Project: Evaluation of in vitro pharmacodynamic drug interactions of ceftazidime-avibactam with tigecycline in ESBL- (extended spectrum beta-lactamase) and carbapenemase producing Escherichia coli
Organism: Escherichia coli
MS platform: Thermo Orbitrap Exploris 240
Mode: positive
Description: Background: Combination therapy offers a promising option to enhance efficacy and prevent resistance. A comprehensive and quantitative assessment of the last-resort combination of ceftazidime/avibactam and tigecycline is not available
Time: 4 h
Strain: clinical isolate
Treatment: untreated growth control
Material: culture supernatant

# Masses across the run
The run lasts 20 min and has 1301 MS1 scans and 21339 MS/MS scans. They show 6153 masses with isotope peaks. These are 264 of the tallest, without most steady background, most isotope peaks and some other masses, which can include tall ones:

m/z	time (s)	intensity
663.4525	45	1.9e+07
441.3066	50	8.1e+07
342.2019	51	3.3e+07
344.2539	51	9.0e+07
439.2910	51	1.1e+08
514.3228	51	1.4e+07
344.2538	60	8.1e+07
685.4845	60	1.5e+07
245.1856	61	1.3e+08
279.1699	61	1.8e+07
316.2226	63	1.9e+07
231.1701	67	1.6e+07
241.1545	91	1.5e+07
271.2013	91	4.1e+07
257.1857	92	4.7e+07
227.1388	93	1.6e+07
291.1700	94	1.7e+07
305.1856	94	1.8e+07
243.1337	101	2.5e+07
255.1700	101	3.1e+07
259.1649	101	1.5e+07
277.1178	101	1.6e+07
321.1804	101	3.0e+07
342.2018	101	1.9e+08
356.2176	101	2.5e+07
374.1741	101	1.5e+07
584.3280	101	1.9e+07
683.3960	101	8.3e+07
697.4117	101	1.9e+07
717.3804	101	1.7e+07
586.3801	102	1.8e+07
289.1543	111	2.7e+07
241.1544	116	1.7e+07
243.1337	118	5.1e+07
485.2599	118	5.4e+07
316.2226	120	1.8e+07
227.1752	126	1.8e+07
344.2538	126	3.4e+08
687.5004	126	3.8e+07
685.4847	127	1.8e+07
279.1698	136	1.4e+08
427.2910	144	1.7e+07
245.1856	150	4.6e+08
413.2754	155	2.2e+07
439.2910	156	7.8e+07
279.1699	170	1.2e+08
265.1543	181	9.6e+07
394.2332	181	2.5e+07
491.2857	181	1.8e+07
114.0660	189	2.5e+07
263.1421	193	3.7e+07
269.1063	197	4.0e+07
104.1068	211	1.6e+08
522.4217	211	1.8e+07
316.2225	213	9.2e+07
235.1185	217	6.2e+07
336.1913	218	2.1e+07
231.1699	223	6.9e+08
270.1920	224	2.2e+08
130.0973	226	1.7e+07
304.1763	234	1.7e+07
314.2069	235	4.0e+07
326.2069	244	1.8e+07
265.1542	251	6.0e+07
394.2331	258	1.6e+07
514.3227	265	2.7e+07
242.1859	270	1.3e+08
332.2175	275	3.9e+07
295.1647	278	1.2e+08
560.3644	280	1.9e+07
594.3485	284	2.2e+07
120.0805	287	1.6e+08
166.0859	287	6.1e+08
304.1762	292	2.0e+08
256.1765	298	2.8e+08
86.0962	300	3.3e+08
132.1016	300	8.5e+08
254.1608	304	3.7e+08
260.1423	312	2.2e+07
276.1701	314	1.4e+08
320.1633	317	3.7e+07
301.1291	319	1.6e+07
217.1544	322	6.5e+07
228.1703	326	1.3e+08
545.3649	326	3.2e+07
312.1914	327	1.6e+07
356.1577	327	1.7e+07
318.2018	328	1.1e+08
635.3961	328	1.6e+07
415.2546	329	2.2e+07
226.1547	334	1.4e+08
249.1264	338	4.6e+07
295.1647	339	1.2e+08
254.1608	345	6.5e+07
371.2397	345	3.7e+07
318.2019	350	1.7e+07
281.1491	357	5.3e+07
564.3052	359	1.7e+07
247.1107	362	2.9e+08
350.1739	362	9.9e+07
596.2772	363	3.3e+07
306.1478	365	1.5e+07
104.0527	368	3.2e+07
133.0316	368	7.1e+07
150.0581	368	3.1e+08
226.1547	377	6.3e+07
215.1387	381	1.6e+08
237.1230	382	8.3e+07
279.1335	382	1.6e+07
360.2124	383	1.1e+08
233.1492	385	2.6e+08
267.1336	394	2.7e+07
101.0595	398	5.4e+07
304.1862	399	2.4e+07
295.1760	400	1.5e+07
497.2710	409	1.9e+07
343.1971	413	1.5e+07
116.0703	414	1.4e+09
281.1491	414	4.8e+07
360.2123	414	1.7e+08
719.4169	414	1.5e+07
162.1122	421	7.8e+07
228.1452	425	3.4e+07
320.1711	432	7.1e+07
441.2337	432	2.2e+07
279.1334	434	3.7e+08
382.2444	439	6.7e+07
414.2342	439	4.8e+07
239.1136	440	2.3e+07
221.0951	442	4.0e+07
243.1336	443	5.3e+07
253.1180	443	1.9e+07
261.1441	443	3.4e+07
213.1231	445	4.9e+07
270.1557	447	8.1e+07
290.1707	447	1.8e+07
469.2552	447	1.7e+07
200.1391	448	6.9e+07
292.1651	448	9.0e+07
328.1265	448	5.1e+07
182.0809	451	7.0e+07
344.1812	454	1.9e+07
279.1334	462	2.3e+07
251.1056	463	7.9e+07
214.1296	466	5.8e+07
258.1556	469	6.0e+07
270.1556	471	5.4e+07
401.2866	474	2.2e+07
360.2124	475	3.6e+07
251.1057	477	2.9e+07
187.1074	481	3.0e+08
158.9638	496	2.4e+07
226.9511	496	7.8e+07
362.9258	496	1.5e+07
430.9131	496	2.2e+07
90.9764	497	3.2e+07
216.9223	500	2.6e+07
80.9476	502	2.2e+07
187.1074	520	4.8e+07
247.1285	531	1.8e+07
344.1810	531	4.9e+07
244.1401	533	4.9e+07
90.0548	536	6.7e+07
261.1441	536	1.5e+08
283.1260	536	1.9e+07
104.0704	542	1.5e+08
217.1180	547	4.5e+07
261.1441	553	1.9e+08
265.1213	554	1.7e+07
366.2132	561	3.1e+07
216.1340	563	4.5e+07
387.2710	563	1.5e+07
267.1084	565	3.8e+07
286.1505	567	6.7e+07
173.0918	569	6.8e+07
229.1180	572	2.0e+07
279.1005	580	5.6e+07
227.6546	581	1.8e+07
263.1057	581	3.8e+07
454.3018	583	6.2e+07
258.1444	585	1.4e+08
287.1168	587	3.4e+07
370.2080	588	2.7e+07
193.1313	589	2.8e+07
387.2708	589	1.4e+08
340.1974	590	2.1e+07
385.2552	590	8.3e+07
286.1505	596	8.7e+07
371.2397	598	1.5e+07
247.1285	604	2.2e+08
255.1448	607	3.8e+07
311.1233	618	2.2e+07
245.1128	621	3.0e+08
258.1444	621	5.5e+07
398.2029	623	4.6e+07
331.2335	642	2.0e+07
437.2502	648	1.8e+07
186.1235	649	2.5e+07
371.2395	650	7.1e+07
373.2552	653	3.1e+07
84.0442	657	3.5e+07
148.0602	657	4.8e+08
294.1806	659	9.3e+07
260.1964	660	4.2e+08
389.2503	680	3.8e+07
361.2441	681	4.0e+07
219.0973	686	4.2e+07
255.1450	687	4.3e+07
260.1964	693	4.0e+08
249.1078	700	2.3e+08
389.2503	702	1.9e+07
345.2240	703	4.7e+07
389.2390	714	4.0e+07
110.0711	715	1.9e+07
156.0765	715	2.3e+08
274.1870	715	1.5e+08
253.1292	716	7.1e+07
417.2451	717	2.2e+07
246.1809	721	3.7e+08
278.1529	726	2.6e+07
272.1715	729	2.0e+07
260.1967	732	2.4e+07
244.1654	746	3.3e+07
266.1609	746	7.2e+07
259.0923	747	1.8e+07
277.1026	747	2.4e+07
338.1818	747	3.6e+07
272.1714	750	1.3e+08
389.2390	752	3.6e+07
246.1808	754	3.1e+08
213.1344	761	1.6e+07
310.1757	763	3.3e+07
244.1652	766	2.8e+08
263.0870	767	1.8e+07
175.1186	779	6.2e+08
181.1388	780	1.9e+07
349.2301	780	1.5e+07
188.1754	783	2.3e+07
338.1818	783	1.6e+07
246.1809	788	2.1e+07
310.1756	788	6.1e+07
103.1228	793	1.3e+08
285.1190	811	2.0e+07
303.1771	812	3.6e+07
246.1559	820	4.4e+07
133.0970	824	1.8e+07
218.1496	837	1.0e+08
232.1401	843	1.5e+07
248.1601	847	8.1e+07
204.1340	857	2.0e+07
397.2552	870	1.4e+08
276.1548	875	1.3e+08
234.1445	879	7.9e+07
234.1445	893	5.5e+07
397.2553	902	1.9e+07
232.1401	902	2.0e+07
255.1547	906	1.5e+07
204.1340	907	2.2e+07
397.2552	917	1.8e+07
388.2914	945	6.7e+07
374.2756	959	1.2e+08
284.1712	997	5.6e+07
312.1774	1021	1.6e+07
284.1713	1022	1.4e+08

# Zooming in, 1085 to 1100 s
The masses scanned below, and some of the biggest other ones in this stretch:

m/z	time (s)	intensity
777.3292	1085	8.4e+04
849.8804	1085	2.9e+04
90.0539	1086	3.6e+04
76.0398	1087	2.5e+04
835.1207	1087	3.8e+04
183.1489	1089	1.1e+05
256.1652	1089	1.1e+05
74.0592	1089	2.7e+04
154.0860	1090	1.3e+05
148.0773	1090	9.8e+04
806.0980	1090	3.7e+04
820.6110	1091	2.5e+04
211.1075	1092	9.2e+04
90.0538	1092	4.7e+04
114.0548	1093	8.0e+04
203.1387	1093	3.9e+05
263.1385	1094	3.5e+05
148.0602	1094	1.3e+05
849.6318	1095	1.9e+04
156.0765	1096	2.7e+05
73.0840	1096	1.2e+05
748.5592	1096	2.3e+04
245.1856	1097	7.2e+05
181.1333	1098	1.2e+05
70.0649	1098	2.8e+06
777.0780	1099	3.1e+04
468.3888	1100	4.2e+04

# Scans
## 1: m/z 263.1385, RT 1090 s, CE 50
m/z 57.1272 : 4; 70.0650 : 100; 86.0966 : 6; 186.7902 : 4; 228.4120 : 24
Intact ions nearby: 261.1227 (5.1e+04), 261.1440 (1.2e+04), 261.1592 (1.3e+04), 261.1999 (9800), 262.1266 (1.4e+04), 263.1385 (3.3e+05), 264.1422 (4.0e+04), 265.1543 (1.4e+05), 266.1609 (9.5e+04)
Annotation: Best ion formula, uncertain: C14H19N2O3+. Confidence 0.65.
Fragment ions: 70.0650 C4H8N+ | 86.0966 C5H12N+
Structure candidates for C14H18N2O3 [M+H]+, most likely first: Prolylyphenylalanine, O=C(O)C(Cc1ccccc1)NC(=O)C1CCCN1 27% | not listed 73%

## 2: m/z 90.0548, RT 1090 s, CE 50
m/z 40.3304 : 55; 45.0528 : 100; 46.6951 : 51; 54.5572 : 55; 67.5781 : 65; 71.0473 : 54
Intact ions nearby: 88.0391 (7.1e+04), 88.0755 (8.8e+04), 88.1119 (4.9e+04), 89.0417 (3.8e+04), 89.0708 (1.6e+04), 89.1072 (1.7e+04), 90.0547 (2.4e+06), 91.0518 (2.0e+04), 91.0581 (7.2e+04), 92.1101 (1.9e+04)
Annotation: Composition C3H8NO2+; not identified further. This scan alone may not settle the call. Some main peaks are unassigned, so the spectrum may be mixed.

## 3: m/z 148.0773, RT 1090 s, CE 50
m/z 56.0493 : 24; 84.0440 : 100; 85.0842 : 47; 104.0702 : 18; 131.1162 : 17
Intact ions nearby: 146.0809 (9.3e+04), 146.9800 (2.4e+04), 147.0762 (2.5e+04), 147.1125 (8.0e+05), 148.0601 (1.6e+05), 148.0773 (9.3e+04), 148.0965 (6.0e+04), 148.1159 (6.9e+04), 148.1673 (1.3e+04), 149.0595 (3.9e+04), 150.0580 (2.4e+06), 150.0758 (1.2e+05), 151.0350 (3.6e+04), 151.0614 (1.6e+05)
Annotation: By mass alone: 56.0493 C3H6N+. Formula: undetermined. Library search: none. The spectrum may be mixed.

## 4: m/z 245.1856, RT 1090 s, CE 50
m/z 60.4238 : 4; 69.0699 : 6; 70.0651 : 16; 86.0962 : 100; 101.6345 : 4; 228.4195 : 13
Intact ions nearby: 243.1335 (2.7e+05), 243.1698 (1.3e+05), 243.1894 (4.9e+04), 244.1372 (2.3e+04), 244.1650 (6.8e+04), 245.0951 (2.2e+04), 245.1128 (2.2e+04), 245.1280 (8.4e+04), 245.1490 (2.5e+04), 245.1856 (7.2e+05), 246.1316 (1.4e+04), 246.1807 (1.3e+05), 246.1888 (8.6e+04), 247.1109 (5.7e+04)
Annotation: [M+H]+ of C12H24N2O3; a weak lead is H-Leu-Ile-OH, CCC(C)C(NC(=O)C(N)CC(C)C)C(=O)O or something close to it. Confidence 0.58. Likely class: Carboxylic acids and derivatives.
Fragment ions: 69.0699 C5H9+ | 70.0651 C4H8N+ | 86.0962 C5H12N+

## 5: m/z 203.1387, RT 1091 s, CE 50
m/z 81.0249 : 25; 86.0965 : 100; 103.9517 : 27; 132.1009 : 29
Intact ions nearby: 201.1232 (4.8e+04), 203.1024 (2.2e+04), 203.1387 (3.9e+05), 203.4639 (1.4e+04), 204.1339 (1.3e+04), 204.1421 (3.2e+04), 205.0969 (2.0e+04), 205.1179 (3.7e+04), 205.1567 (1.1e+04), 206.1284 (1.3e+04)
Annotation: C9H19N2O3+; most likely C9H18N2O3 as [M+H]+. No structure assigned. Confidence 0.82. Likely class: Carboxylic acids and derivatives.
Fragment ions: 86.0965 C5H12N+ | 132.1009 C6H14NO2+ (C3H5NO lost)

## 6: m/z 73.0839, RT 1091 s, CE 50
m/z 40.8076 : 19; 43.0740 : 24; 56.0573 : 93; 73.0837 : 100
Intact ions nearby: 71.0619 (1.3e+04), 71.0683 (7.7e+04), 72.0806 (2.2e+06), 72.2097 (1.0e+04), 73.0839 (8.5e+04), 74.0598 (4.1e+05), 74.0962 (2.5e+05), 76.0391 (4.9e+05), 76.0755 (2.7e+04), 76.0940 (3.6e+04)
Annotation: Composition C4H10N+; not identified further. The selected precursor is its M+1 isotope peak.

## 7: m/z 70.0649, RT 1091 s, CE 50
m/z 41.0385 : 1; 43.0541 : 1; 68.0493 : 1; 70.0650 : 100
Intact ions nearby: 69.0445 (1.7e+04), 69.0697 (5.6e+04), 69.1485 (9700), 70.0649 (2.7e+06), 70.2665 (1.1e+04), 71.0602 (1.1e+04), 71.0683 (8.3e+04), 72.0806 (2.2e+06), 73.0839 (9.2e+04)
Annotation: Composition C4H8N+; not identified further. Confidence 0.99.
Fragment ions: 41.0385 C3H5+ (CH3N lost) | 43.0541 C3H7+ (HCN lost) | 70.0650 precursor

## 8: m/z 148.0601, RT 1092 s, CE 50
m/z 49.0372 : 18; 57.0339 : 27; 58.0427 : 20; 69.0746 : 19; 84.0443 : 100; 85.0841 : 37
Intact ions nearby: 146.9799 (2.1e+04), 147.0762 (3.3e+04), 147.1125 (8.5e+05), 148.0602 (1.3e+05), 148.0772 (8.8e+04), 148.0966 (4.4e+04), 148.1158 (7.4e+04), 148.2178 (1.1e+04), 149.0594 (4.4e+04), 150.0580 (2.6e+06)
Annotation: C5H10NO4+; most likely C5H9NO4 as [M+H]+. No structure assigned. Confidence 0.88. The spectrum may be mixed.
Fragment ions: 57.0339 C3H5O+ (C2H5NO3 lost) | 84.0443 C4H6NO+ (CH2O2 + H2O lost)
Structure candidates for C5H9NO4 [M+H]+, most likely first: CC(C(N)=O)C(O)C(=O)O (in silico) 12% | 4-Hydroxyglutamate semialdehyde, NC(CC(O)C=O)C(=O)O 7% | glutamic acid, NC(CCC(=O)O)C(=O)O 7% | not listed 74%

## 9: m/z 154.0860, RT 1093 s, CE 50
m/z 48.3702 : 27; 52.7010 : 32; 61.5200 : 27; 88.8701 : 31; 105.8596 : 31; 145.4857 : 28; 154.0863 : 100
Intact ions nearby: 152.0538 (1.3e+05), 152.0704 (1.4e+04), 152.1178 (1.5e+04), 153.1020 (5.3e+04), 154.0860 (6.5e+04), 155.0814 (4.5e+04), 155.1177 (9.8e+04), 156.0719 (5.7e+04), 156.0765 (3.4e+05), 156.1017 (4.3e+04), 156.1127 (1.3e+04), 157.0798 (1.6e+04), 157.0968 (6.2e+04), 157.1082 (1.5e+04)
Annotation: Composition C8H12NO2+; not identified further. This scan alone may not settle the call. Some main peaks are unassigned, so the spectrum may be mixed.

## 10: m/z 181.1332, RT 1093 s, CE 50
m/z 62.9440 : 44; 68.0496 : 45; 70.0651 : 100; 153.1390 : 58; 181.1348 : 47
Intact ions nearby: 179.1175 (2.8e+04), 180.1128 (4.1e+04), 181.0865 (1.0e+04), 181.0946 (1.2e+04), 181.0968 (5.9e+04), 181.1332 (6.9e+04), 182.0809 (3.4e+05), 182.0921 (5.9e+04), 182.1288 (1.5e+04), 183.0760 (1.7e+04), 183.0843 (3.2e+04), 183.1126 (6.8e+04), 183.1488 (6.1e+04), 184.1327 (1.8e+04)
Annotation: C10H17N2O+; most likely C10H16N2O as [M+H]+. No structure assigned. Confidence 0.78. The spectrum may be mixed.
Fragment ions: 68.0496 C4H6N+ | 70.0651 C4H8N+ | 153.1390 C9H17N2+ (CO lost) | 181.1348 precursor
Structure candidates for C10H16N2O [M+H]+, most likely first: 6,9-diazatricyclo[7.3.0.02,6]dodecan-7-one, O=C1CN2CCCC2C2CCCN12 8% | C=C1C(CC)NC(=O)C2CCCN12 8% | not listed 84%

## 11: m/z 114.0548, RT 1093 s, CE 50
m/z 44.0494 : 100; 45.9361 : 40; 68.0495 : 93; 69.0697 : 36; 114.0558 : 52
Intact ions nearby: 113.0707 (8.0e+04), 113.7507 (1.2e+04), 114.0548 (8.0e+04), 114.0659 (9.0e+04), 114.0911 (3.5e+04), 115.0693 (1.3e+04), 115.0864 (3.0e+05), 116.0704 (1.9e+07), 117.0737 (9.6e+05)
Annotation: C5H8NO2+; most likely C5H7NO2 as [M+H]+. No structure assigned. Confidence 0.83. Likely class: Carboxylic acids and derivatives. The spectrum may be mixed.
Fragment ions: 44.0494 C2H6N+ (C3H2O2 lost) | 68.0495 C4H6N+ (CH2O2 lost) | 114.0558 precursor
Structure candidates for C5H7NO2 [M+H]+, most likely first: 1-Pyrroline-5-carboxylic acid, O=C(O)C1CCC=N1 28% | 2,5-Dihydro-1H-pyrrole-2-carboxylic acid, O=C(O)C1C=CCN1 3% | not listed 69%

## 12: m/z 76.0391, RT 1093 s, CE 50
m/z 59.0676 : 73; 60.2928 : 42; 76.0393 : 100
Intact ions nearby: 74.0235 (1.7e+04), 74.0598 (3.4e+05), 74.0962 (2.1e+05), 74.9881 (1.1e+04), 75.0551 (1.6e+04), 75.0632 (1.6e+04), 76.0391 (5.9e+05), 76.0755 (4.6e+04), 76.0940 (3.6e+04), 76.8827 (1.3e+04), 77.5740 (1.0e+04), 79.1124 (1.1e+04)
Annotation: Best ion formula, uncertain: C2H6NO2+. This scan alone may not settle the call.

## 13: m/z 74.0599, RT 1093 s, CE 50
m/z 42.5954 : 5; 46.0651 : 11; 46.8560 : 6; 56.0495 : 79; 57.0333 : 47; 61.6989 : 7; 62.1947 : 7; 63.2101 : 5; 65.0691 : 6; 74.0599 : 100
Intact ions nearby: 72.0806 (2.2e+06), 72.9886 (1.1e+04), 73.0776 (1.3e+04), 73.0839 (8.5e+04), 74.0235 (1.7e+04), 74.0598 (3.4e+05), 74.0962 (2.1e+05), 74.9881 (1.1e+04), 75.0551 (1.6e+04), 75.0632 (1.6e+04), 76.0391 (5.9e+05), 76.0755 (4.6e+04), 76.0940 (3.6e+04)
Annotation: C3H8NO+; most likely C3H7NO as [M+H]+. No structure assigned. Confidence 0.89.
Fragment ions: 46.0651 C2H8N+ (CO lost) | 56.0495 C3H6N+ (H2O lost) | 57.0333 C3H5O+ (NH3 lost) | 74.0599 precursor
Structure candidates for C3H7NO [M+H]+, most likely first: Aminoacetone, CC(=O)CN 39% | Propanamide, CCC(N)=O 9% | 2-aminoprop-2-en-1-ol, C=C(N)CO 3% | not listed 49%

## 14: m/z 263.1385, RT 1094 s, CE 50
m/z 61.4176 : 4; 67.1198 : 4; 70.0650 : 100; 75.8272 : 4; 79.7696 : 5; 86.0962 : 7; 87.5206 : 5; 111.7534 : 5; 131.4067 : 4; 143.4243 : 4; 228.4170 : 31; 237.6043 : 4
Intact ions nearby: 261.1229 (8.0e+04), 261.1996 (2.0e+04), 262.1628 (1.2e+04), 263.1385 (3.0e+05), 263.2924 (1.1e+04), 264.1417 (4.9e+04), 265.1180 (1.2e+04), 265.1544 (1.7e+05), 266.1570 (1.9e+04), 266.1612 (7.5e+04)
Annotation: C14H19N2O3+; most likely C14H18N2O3 as [M+H]+. No structure assigned. Confidence 0.90.
Fragment ions: 70.0650 C4H8N+ | 86.0962 C5H12N+
Structure candidates for C14H18N2O3 [M+H]+, most likely first: Prolylyphenylalanine, O=C(O)C(Cc1ccccc1)NC(=O)C1CCCN1 30% | not listed 70%

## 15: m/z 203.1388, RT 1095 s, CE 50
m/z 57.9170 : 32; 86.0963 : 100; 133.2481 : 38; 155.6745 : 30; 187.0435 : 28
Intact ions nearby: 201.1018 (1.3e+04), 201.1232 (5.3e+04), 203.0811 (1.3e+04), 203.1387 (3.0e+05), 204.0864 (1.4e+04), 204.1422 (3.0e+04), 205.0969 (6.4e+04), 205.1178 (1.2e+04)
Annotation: Composition C9H19N2O3+; not identified further. Some main peaks are unassigned, so the spectrum may be mixed.

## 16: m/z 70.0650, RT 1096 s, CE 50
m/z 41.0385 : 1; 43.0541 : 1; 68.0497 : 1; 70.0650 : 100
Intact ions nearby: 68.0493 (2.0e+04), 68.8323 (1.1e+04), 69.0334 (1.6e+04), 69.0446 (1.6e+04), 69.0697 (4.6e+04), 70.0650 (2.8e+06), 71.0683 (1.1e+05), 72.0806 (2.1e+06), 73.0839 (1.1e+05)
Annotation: Composition C4H8N+; not identified further. Confidence 0.99.
Fragment ions: 41.0385 C3H5+ (CH3N lost) | 43.0541 C3H7+ (HCN lost) | 70.0650 precursor

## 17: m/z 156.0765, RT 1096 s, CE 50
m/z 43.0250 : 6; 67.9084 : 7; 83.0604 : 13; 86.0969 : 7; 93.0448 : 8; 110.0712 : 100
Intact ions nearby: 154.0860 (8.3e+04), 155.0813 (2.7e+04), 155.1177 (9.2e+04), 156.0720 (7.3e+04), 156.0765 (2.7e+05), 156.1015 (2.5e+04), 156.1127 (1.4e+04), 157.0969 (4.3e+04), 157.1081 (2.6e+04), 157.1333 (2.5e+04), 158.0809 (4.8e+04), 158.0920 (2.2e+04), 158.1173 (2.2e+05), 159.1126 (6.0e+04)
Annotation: [M+H]+ of C6H9N3O2, probably histidine, NC(Cc1c[nH]cn1)C(=O)O. Confidence 0.88.
Fragment ions: 83.0604 C4H7N2+ from *Cc1c[nH]cn1 | 93.0448 C5H5N2+ (CH5NO2 lost) | 110.0712 C5H8N3+ histidine immonium
Structure candidates for C6H9N3O2 [M+H]+, most likely first: histidine, NC(Cc1c[nH]cn1)C(=O)O 88% | not listed 12%

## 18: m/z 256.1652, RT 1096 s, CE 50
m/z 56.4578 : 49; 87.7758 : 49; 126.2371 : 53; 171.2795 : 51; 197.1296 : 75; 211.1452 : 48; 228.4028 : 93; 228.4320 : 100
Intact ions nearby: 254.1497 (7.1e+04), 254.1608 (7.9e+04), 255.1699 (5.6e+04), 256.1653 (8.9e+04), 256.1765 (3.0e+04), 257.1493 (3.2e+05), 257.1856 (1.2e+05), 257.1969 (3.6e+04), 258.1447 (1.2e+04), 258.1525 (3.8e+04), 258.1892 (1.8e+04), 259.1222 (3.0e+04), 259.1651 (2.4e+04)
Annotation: Best ion formula, uncertain: C12H22N3O3+. This scan alone may not settle the call. Some main peaks are unassigned, so the spectrum may be mixed.

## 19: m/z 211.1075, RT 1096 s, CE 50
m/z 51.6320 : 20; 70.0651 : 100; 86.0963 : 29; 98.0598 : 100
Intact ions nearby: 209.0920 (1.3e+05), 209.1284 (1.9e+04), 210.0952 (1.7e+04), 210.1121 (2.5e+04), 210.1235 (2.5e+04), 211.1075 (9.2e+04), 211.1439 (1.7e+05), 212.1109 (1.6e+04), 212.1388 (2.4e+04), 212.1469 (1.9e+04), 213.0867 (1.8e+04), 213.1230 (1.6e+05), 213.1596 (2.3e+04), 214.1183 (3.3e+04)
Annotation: Composition C10H15N2O3+; not identified further. Confidence 0.99. The spectrum may be mixed.
Fragment ions: 70.0651 C4H8N+ | 86.0963 C5H12N+ | 98.0598 C5H8NO+
Structure candidates for C10H14N2O3 [M+H]+, most likely first: Cyclic-Pro-hyp, O=C1C2CC(O)CN2C(=O)C2CCCN12 11% | not listed 89%

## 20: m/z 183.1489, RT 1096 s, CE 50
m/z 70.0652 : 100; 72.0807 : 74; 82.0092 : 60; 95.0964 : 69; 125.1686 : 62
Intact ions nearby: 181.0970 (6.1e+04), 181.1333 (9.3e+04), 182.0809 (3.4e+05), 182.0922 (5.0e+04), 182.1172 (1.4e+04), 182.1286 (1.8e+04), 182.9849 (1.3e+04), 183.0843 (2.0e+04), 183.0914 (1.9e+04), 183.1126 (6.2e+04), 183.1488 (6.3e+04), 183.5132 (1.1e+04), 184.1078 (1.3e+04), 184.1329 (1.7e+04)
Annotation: C10H19N2O+; most likely C10H18N2O as [M+H]+. No structure assigned. Some main peaks are unassigned, so the spectrum may be mixed. The spectrum may be mixed.

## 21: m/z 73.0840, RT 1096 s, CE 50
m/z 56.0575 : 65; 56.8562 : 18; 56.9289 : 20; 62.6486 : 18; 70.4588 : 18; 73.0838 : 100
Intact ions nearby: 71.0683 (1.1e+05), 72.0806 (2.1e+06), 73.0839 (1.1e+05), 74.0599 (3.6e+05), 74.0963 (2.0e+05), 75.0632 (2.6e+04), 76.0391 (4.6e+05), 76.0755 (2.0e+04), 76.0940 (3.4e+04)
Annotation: Composition C4H10N+; not identified further. The selected precursor is its M+1 isotope peak.

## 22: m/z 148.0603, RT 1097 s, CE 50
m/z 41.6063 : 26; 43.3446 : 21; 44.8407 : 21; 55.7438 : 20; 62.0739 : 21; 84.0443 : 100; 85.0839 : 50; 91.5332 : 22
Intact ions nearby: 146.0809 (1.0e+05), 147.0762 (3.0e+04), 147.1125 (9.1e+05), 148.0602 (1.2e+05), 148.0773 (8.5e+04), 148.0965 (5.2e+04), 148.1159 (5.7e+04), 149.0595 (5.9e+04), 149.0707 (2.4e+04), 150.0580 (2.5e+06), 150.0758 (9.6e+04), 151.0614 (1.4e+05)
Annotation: C5H10NO4+; most likely C5H9NO4 as [M+H]+. No structure assigned. Some main peaks are unassigned, so the spectrum may be mixed. The spectrum may be mixed.

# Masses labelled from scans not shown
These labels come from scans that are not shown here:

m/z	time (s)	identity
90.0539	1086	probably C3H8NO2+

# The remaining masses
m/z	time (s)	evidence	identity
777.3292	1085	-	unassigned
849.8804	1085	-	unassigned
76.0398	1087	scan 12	tentatively C2H6NO2+
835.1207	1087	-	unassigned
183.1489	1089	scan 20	probably C10H18N2O [M+H]+ (the spectrum may be mixed)
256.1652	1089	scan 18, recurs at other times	tentatively C12H22N3O3+ (the spectrum may be mixed) (perhaps background, or a peak's tail)
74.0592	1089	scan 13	probably C3H7NO [M+H]+
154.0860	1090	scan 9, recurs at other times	probably C8H12NO2+ (the spectrum may be mixed) (perhaps background, or a peak's tail)
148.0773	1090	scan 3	unassigned
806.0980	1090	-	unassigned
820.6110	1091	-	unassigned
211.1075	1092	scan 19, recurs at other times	C10H15N2O3+ (the spectrum may be mixed) (perhaps background, or a peak's tail)
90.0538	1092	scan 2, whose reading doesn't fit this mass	unassigned
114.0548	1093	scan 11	probably C5H7NO2 [M+H]+ (the spectrum may be mixed)
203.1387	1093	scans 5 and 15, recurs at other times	probably C9H18N2O3 [M+H]+ (perhaps background, or a peak's tail)
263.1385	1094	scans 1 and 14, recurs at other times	probably C14H18N2O3 [M+H]+ (perhaps background, or a peak's tail)
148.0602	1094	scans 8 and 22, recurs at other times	probably C5H9NO4 [M+H]+ (the spectrum may be mixed) (perhaps background, or a peak's tail)
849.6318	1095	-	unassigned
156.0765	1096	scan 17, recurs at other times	likely histidine, C6H9N3O2 [M+H]+ (perhaps background, or a peak's tail)
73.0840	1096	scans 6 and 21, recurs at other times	perhaps an isotope peak of C4H10N+ (perhaps background, or a peak's tail)
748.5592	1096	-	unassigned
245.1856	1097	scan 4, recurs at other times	tentatively H-Leu-Ile-OH or an isomer, C12H24N2O3 [M+H]+ (perhaps background, or a peak's tail)
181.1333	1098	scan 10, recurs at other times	probably C10H16N2O [M+H]+ (the spectrum may be mixed) (perhaps background, or a peak's tail)
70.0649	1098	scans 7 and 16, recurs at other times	C4H8N+ (perhaps background, or a peak's tail)
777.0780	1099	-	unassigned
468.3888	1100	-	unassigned